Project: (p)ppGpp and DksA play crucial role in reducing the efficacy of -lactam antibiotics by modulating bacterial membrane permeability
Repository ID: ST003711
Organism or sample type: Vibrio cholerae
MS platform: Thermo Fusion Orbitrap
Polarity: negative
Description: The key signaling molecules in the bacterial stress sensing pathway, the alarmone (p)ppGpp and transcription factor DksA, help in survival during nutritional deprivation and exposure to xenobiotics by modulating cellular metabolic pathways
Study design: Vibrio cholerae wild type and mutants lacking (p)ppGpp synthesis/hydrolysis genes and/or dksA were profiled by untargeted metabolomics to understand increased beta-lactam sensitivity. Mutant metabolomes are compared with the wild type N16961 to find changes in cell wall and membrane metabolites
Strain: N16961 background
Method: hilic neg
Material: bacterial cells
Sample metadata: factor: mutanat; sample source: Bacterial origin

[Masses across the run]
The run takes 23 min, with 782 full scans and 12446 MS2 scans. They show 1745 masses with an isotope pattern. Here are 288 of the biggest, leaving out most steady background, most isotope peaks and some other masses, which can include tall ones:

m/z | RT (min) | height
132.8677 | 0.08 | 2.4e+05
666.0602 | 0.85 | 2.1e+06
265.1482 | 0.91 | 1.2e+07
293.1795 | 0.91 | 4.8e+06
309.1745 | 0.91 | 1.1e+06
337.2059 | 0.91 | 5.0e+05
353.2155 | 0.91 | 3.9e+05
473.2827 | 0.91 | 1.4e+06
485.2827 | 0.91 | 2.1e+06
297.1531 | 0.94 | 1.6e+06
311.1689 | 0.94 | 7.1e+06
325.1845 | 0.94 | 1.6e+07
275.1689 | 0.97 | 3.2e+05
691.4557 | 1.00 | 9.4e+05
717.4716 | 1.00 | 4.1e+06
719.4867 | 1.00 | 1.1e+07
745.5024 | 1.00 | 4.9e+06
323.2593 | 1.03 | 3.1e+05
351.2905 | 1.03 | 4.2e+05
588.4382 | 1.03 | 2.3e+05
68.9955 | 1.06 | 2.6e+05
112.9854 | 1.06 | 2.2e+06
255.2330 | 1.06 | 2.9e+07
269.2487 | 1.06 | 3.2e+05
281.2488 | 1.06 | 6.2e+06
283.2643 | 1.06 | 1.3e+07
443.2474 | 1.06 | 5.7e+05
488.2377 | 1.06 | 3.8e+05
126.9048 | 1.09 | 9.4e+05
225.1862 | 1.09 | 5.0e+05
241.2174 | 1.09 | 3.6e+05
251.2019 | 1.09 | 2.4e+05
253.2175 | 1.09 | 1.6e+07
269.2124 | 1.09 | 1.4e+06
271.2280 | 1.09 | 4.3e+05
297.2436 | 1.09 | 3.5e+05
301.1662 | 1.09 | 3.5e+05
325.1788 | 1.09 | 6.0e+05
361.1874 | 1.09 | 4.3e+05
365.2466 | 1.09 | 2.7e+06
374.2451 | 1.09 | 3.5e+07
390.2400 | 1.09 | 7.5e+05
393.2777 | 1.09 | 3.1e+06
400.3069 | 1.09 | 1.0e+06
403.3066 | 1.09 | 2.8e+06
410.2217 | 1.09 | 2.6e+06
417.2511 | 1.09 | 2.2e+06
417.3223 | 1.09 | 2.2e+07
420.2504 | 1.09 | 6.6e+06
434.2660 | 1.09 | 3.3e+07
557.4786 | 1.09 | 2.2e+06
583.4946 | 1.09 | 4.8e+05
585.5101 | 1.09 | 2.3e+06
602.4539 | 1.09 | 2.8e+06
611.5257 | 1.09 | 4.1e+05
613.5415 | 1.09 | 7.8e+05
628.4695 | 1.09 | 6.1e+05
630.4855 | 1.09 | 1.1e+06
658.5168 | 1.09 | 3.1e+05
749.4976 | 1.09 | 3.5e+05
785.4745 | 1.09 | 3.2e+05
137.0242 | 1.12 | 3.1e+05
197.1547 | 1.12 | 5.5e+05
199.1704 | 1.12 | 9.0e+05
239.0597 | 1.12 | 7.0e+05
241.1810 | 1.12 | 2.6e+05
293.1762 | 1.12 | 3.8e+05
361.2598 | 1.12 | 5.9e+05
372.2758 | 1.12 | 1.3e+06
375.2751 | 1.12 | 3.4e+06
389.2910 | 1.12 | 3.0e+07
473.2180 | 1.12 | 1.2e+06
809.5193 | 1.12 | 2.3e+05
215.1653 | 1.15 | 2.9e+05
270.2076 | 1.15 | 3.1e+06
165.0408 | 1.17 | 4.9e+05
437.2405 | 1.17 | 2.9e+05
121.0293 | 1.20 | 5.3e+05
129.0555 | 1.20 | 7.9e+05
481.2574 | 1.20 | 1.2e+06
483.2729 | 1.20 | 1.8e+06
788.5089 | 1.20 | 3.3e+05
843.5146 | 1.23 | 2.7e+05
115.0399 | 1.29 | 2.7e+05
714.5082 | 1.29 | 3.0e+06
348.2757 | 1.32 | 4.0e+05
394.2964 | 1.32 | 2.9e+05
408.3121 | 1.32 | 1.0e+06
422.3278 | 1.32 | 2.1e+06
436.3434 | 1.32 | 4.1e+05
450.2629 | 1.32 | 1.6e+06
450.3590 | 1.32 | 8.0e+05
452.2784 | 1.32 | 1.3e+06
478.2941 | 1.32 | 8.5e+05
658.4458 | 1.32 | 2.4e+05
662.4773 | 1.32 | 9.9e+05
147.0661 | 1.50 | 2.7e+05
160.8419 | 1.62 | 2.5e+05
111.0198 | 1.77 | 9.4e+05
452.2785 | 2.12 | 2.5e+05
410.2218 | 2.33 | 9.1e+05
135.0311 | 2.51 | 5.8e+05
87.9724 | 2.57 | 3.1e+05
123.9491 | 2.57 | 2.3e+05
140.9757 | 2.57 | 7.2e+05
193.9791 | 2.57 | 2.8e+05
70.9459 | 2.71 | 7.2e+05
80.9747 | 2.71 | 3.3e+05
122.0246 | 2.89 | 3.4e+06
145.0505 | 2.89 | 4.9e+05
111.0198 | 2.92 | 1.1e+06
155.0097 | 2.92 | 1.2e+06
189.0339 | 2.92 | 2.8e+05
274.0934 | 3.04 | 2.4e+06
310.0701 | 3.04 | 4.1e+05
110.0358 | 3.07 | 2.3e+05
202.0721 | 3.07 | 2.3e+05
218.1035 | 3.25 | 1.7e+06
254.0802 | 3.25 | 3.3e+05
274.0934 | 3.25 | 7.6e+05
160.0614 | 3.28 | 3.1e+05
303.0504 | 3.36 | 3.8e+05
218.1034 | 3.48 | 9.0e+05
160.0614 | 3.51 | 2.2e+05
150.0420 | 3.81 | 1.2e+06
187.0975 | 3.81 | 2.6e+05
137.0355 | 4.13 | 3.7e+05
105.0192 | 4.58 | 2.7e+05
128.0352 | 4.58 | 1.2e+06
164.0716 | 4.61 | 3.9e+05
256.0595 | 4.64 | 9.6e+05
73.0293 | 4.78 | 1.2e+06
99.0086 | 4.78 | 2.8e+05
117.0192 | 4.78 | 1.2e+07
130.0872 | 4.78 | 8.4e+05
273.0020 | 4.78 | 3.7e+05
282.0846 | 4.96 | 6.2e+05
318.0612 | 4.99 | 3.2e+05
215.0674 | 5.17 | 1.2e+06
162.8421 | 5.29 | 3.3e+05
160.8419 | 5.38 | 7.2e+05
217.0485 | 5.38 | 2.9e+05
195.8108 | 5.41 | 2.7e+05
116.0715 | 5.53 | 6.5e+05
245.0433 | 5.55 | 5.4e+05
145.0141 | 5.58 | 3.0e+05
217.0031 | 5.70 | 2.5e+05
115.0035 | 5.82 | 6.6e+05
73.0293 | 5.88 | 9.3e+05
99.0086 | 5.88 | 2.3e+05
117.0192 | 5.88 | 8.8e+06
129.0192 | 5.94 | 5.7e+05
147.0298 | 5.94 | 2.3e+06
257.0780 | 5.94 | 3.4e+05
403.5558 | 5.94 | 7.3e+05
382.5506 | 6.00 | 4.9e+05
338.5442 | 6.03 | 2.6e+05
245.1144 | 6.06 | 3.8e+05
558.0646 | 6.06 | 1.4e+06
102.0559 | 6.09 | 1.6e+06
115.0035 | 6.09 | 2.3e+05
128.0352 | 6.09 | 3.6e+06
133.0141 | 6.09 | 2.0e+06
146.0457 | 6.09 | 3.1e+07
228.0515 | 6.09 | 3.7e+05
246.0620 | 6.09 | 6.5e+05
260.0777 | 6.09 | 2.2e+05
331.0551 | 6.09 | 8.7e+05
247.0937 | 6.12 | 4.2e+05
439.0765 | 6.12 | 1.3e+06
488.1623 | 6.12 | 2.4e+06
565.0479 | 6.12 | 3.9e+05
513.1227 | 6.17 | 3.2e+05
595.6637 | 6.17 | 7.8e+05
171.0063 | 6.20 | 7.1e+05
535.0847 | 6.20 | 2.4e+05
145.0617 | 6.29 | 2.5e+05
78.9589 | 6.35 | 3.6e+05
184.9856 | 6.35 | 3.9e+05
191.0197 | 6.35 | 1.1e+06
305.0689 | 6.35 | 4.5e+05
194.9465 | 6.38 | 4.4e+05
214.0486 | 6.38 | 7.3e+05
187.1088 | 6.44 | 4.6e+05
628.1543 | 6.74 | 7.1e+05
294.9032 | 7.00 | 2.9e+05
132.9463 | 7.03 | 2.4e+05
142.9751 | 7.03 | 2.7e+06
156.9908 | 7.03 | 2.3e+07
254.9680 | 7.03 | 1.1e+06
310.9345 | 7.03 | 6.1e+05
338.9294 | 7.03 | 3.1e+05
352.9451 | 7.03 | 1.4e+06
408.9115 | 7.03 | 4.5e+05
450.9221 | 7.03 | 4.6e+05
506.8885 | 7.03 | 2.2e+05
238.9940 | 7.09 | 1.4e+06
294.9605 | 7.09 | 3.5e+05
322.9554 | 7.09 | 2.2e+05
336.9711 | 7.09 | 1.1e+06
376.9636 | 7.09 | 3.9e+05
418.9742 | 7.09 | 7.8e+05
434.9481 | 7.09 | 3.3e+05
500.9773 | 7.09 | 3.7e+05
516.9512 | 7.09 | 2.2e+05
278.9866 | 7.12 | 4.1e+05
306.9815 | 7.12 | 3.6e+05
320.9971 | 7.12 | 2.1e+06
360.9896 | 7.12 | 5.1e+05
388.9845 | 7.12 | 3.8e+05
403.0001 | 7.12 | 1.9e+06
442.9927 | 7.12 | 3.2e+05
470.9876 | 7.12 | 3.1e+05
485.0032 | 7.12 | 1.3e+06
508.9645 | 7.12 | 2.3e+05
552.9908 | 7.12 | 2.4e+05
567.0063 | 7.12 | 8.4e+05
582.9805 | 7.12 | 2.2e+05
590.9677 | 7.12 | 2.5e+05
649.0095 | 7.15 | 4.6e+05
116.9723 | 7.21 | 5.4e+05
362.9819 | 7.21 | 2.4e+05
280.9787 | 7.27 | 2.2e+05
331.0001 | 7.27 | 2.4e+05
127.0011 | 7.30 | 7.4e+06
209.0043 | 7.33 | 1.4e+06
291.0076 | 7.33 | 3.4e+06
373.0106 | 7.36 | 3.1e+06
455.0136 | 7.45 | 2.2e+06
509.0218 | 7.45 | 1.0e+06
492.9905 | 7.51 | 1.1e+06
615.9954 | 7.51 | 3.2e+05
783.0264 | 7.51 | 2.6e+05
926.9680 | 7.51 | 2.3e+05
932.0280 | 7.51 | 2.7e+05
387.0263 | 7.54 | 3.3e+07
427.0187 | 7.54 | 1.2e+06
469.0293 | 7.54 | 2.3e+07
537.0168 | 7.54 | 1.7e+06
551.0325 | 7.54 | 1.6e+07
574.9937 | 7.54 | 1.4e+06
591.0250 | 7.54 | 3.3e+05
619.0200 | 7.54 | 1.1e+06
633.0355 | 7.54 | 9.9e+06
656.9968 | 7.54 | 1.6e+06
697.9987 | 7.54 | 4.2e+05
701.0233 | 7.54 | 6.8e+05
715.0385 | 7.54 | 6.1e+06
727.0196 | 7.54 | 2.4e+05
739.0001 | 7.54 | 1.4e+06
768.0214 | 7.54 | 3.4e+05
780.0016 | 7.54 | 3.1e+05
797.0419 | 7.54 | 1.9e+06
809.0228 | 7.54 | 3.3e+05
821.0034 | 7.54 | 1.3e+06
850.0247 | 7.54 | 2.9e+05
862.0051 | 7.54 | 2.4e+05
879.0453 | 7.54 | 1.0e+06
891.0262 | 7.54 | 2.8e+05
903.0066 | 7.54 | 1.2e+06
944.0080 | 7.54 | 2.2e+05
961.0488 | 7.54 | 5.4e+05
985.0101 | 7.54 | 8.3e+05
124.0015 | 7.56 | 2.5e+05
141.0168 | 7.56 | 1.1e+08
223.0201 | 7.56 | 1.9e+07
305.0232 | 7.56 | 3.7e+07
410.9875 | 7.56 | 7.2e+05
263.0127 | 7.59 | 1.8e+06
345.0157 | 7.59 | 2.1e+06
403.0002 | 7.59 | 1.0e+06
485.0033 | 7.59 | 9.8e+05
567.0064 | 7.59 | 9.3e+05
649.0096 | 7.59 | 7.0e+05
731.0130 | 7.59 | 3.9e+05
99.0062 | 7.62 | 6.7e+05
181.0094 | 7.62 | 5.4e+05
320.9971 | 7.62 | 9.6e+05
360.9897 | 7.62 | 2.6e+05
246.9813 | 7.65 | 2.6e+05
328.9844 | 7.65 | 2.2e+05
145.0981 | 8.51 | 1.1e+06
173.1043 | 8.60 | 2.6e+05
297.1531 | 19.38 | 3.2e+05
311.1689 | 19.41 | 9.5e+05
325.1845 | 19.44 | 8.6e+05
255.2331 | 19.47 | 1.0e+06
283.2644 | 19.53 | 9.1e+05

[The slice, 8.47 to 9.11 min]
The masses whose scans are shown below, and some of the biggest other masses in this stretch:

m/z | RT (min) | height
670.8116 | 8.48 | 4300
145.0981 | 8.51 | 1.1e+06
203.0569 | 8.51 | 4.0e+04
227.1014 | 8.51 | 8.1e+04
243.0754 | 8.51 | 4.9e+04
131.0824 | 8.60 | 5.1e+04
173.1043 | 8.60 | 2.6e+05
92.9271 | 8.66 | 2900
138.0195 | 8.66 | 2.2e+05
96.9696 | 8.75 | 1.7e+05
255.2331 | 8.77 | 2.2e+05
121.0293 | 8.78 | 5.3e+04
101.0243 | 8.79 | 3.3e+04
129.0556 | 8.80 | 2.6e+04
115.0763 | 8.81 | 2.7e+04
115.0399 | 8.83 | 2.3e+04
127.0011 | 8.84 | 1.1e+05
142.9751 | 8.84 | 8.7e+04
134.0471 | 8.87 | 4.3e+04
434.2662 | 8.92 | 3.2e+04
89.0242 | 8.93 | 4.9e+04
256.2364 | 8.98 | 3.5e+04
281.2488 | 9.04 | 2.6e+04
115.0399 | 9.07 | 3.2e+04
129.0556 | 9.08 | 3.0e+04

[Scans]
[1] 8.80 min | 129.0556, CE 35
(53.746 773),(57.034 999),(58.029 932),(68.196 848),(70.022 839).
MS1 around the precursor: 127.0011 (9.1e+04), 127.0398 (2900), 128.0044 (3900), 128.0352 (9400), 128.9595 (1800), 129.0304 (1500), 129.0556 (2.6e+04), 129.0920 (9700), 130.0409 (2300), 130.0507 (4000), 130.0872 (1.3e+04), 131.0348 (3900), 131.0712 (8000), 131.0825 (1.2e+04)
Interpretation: Best ion formula, uncertain: C6H9O3-. Much of the strong signal is not assigned to this ion.

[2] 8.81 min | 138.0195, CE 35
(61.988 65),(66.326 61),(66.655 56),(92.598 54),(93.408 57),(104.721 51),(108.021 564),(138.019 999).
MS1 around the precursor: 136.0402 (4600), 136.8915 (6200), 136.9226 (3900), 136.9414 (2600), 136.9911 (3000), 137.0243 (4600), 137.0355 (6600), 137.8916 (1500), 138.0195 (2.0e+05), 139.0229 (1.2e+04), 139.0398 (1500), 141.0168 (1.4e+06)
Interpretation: The ion is C6H4NO3-.

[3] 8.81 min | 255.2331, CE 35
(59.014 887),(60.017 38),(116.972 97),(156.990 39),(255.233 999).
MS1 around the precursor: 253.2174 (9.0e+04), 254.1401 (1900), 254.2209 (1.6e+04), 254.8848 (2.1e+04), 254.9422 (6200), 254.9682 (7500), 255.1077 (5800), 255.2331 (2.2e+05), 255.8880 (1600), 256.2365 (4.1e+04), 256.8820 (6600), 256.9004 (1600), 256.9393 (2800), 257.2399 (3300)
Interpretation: The ion is C16H31O2-. This scan alone may not settle the call.
Candidates for C16H32O2 [M-H]-, with the chance of each: Tetradecyl acetate, CCCCCCCCCCCCCCOC(C)=O: 11% | tetradecan-2-yl acetate, CCCCCCCCCCCCC(C)OC(C)=O: 3% | not listed: 86%
Peak assignments: 255.233 C16H31O2- precursor | 59.014 C2H3O2-

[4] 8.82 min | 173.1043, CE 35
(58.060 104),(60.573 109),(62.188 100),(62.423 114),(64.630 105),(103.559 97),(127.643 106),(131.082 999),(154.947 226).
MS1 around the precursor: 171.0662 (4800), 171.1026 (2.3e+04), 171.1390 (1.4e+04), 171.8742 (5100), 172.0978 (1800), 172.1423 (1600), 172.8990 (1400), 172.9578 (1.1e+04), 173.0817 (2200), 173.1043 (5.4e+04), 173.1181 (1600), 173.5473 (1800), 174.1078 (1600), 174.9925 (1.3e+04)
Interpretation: [M-H]- of C6H14N4O2; best candidate, uncertain: Arginine, NC(N)=NCCCC(N)C(=O)O.
Candidates for C6H14N4O2 [M-H]-, with the chance of each: Arginine, NC(N)=NCCCC(N)C(=O)O: 58% | not listed: 42%
Peak assignments: 131.082 C5H11N2O2-

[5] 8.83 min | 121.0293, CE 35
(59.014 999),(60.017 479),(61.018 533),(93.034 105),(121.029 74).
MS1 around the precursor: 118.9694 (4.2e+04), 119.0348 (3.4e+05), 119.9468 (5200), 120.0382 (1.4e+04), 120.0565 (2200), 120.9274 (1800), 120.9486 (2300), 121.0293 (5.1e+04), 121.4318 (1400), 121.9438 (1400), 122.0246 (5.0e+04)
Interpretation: Ion C7H5O2-, likely [M-H]- of C7H6O2; structure open.

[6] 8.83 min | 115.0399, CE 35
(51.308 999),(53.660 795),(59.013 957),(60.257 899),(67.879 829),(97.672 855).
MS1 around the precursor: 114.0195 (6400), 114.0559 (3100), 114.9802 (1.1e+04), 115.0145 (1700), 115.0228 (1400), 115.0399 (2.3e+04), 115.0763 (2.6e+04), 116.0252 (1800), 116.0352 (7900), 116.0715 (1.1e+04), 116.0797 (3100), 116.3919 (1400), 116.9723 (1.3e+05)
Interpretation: The ion is C5H7O3-. This scan alone may not settle the call. Much of the strong signal is not assigned to this ion. The spectrum may be mixed.

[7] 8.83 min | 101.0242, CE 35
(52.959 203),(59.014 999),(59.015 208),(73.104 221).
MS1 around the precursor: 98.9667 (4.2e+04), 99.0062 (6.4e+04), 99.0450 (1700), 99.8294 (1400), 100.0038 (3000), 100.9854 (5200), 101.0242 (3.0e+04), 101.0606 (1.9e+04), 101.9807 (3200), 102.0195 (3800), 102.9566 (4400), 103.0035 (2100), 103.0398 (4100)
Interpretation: The ion is C4H5O3-. This scan alone may not settle the call.
Peak assignments: 59.014 C2H3O2-

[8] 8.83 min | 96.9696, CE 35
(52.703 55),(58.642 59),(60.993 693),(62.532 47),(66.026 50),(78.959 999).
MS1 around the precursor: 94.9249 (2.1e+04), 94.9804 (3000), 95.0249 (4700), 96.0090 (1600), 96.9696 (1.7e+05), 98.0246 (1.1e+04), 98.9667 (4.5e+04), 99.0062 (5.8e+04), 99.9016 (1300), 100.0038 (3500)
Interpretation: Best ion formula, uncertain: CH2ClO3-. This scan alone may not settle the call.
Peak assignments: 78.959 CClO2- | 60.993 CHO3-

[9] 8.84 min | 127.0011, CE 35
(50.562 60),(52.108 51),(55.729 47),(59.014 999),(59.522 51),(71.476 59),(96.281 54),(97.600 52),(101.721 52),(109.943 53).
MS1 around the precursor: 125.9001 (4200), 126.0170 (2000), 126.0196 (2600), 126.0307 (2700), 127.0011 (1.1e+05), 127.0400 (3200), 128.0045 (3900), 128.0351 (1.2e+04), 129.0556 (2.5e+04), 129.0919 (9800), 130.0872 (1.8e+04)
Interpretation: Best ion formula, uncertain: C3H4NaO4-. This ion alone may not settle the call.
Peak assignments: 59.014 C2H3O2-

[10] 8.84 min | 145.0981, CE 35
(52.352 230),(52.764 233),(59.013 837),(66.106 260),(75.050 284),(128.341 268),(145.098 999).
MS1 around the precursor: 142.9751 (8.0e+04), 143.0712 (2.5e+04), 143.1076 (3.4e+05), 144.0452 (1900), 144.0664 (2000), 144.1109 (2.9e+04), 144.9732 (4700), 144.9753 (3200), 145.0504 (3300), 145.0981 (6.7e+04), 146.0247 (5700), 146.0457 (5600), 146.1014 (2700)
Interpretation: The ion is C6H13N2O2-. This scan alone may not settle the call.

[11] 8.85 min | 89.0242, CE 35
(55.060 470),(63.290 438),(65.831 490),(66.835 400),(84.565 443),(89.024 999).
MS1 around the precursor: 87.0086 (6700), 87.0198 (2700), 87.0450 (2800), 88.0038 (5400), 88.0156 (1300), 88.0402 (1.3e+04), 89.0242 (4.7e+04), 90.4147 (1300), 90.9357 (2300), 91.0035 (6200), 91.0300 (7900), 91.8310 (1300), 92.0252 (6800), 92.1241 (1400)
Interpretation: The ion is C3H5O3-. This scan alone may not settle the call. Much of the strong signal is not assigned to this ion.

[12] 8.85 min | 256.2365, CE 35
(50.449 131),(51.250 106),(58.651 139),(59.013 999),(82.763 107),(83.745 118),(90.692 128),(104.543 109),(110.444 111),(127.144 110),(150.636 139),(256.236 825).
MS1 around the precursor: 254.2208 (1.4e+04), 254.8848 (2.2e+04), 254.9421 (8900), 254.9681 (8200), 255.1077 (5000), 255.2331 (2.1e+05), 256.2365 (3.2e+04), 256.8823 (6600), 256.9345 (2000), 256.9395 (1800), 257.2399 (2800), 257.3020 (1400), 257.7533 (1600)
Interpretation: The ion is C16H31O2-. What was isolated is the M+1 isotope of that ion.

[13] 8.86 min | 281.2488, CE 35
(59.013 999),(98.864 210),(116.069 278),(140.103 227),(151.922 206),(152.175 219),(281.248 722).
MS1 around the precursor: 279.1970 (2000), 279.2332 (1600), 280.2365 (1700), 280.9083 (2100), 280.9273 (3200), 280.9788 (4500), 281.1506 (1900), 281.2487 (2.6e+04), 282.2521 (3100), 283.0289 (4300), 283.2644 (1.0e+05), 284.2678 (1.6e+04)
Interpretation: Best ion formula, uncertain: C18H33O2-. This scan alone may not settle the call.

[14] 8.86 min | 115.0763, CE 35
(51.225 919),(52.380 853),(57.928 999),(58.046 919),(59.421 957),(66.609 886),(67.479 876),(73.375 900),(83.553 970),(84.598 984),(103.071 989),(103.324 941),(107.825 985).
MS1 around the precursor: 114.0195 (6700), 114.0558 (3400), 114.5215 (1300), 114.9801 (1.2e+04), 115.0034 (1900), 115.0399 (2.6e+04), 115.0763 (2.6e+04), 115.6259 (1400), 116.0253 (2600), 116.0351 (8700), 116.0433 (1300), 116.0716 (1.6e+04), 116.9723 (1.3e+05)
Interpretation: Best ion formula, uncertain: C6H11O2-. This scan alone may not settle the call. Much of the strong signal is not assigned to this ion. The spectrum may be mixed.

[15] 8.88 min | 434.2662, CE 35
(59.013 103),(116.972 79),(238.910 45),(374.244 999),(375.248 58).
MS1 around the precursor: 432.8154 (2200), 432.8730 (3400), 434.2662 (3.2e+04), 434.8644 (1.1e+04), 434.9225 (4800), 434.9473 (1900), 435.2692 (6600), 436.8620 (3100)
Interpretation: Best ion formula, uncertain: C23H36N3O5-. This scan alone may not settle the call.
Peak assignments: 374.244 C21H32N3O3- | 59.013 C2H3O2-

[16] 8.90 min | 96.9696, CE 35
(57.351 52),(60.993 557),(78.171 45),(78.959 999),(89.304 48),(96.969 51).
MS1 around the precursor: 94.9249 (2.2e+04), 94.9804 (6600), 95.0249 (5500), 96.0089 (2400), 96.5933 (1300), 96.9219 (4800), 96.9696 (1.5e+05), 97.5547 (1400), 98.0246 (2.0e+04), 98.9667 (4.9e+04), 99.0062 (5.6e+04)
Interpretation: Best ion formula, uncertain: CH2ClO3-. This scan alone may not settle the call.
Peak assignments: 96.969 CH2ClO3- precursor | 78.959 CClO2- | 60.993 CHO3-

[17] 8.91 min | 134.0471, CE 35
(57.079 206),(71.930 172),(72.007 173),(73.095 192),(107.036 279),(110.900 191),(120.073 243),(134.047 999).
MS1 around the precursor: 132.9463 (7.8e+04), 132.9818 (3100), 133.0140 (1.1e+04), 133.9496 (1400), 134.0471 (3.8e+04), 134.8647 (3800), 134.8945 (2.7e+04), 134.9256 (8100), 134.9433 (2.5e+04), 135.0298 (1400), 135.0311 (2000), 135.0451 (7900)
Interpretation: The ion is C5H4N5-. This scan alone may not settle the call.

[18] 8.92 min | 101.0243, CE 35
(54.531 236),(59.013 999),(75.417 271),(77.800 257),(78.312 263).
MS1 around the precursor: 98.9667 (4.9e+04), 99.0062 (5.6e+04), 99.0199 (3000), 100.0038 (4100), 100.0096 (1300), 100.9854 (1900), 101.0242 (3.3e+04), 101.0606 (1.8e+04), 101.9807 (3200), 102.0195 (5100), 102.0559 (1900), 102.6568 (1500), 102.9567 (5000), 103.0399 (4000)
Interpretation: The ion is C4H5O3-. This scan alone may not settle the call. Much of the strong signal is not assigned to this ion.

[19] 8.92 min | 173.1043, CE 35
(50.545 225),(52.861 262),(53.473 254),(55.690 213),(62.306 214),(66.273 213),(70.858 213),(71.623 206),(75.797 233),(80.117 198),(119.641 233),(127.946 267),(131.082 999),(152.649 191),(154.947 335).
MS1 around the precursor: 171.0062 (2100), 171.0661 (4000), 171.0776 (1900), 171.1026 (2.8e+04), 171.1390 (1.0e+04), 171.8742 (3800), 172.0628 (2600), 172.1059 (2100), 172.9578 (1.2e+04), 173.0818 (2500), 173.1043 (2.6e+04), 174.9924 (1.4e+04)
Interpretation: Ion C6H13N4O2-, likely [M-H]- of C6H14N4O2; structure open. Much of the strong signal is not assigned to this ion.

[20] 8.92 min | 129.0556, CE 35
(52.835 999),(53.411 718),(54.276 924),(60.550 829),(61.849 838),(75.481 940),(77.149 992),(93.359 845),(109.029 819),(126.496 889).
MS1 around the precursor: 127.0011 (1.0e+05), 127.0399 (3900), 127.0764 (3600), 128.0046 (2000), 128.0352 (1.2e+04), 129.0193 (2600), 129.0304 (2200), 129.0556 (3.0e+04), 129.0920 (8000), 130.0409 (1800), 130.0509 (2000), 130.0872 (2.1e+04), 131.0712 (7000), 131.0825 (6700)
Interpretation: The ion is C6H9O3-. This scan alone may not settle the call. Much of the strong signal is not assigned to this ion.

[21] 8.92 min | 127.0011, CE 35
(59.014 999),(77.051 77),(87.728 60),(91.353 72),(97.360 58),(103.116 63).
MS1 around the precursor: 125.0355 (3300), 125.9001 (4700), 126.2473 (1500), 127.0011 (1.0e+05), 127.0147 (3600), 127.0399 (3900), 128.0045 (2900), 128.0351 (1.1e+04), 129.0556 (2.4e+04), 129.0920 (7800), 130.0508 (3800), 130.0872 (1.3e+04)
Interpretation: Best ion formula, uncertain: C3H4NaO4-. This ion alone may not settle the call.
Peak assignments: 59.014 C2H3O2-

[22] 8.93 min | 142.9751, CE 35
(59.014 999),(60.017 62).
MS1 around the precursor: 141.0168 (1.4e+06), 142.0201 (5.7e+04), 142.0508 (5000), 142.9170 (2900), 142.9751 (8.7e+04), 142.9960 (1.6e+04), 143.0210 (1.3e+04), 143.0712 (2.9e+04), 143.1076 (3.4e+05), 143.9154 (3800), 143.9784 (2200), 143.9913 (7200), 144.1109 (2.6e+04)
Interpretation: Best ion formula, uncertain: C2H4ClO5-. This ion alone may not settle the call. The spectrum may be mixed.

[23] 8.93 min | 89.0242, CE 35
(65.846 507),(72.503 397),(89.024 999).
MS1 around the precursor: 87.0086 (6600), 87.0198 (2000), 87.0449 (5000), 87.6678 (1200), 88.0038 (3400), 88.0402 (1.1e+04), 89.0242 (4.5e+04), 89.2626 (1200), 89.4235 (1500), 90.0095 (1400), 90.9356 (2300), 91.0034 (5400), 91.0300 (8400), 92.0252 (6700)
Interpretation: Best ion formula, uncertain: C3H5O3-. This scan alone may not settle the call.

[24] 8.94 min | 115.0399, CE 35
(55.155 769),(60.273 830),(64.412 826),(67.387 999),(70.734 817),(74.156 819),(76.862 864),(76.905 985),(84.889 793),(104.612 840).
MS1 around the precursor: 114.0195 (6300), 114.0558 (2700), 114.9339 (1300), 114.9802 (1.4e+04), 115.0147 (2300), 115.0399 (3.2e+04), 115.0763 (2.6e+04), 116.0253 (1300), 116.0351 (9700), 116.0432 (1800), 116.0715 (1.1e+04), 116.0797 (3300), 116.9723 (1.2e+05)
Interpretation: Best ion formula, uncertain: C5H7O3-. This scan alone may not settle the call. Much of the strong signal is not assigned to this ion. The spectrum may be mixed.

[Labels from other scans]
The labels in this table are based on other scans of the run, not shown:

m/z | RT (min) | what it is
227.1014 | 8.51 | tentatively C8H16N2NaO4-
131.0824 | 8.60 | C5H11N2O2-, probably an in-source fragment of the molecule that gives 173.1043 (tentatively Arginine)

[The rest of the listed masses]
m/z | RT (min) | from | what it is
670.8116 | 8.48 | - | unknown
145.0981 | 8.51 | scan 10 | probably C6H13N2O2-
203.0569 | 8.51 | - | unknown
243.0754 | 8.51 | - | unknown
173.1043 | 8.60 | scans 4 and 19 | tentatively Arginine, C6H14N4O2 [M-H]-
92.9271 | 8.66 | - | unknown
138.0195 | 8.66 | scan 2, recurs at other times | probably C6H4NO3- (perhaps background, or a peak's tail)
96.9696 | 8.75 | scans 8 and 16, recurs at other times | tentatively CH2ClO3- (perhaps background, or a peak's tail)
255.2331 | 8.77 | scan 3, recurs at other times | probably C16H31O2- (perhaps background, or a peak's tail)
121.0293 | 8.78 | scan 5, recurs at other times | probably C7H6O2 [M-H]- (perhaps background, or a peak's tail)
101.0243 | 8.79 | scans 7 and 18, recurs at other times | probably C4H5O3- (perhaps background, or a peak's tail)
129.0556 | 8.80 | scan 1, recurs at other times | tentatively C6H9O3- (the spectrum may be mixed) (perhaps background, or a peak's tail)
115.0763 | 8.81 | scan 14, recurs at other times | tentatively C6H11O2- (the spectrum may be mixed) (perhaps background, or a peak's tail)
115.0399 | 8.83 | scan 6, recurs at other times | probably C5H7O3- (the spectrum may be mixed) (perhaps background, or a peak's tail)
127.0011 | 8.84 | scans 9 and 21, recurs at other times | tentatively C3H4NaO4- (perhaps background, or a peak's tail)
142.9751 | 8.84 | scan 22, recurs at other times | tentatively C2H4ClO5- (the spectrum may be mixed) (perhaps background, or a peak's tail)
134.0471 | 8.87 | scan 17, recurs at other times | probably C5H4N5- (perhaps background, or a peak's tail)
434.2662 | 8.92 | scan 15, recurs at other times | tentatively C23H36N3O5- (perhaps background, or a peak's tail)
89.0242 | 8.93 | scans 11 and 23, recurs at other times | probably C3H5O3- (the spectrum may be mixed) (perhaps background, or a peak's tail)
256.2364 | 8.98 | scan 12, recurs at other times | perhaps an isotope peak of C16H31O2- (perhaps background, or a peak's tail)
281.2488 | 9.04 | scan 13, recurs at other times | tentatively C18H33O2- (perhaps background, or a peak's tail)
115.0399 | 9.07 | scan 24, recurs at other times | tentatively C5H7O3- (the spectrum may be mixed) (perhaps background, or a peak's tail)
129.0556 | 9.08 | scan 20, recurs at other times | probably C6H9O3- (the spectrum may be mixed) (perhaps background, or a peak's tail)

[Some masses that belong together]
- At 8.60 min, 2 masses probably come from one molecule, tentatively Arginine (C6H14N4O2): 173.1043 [M-H]- and 131.0824 fragment.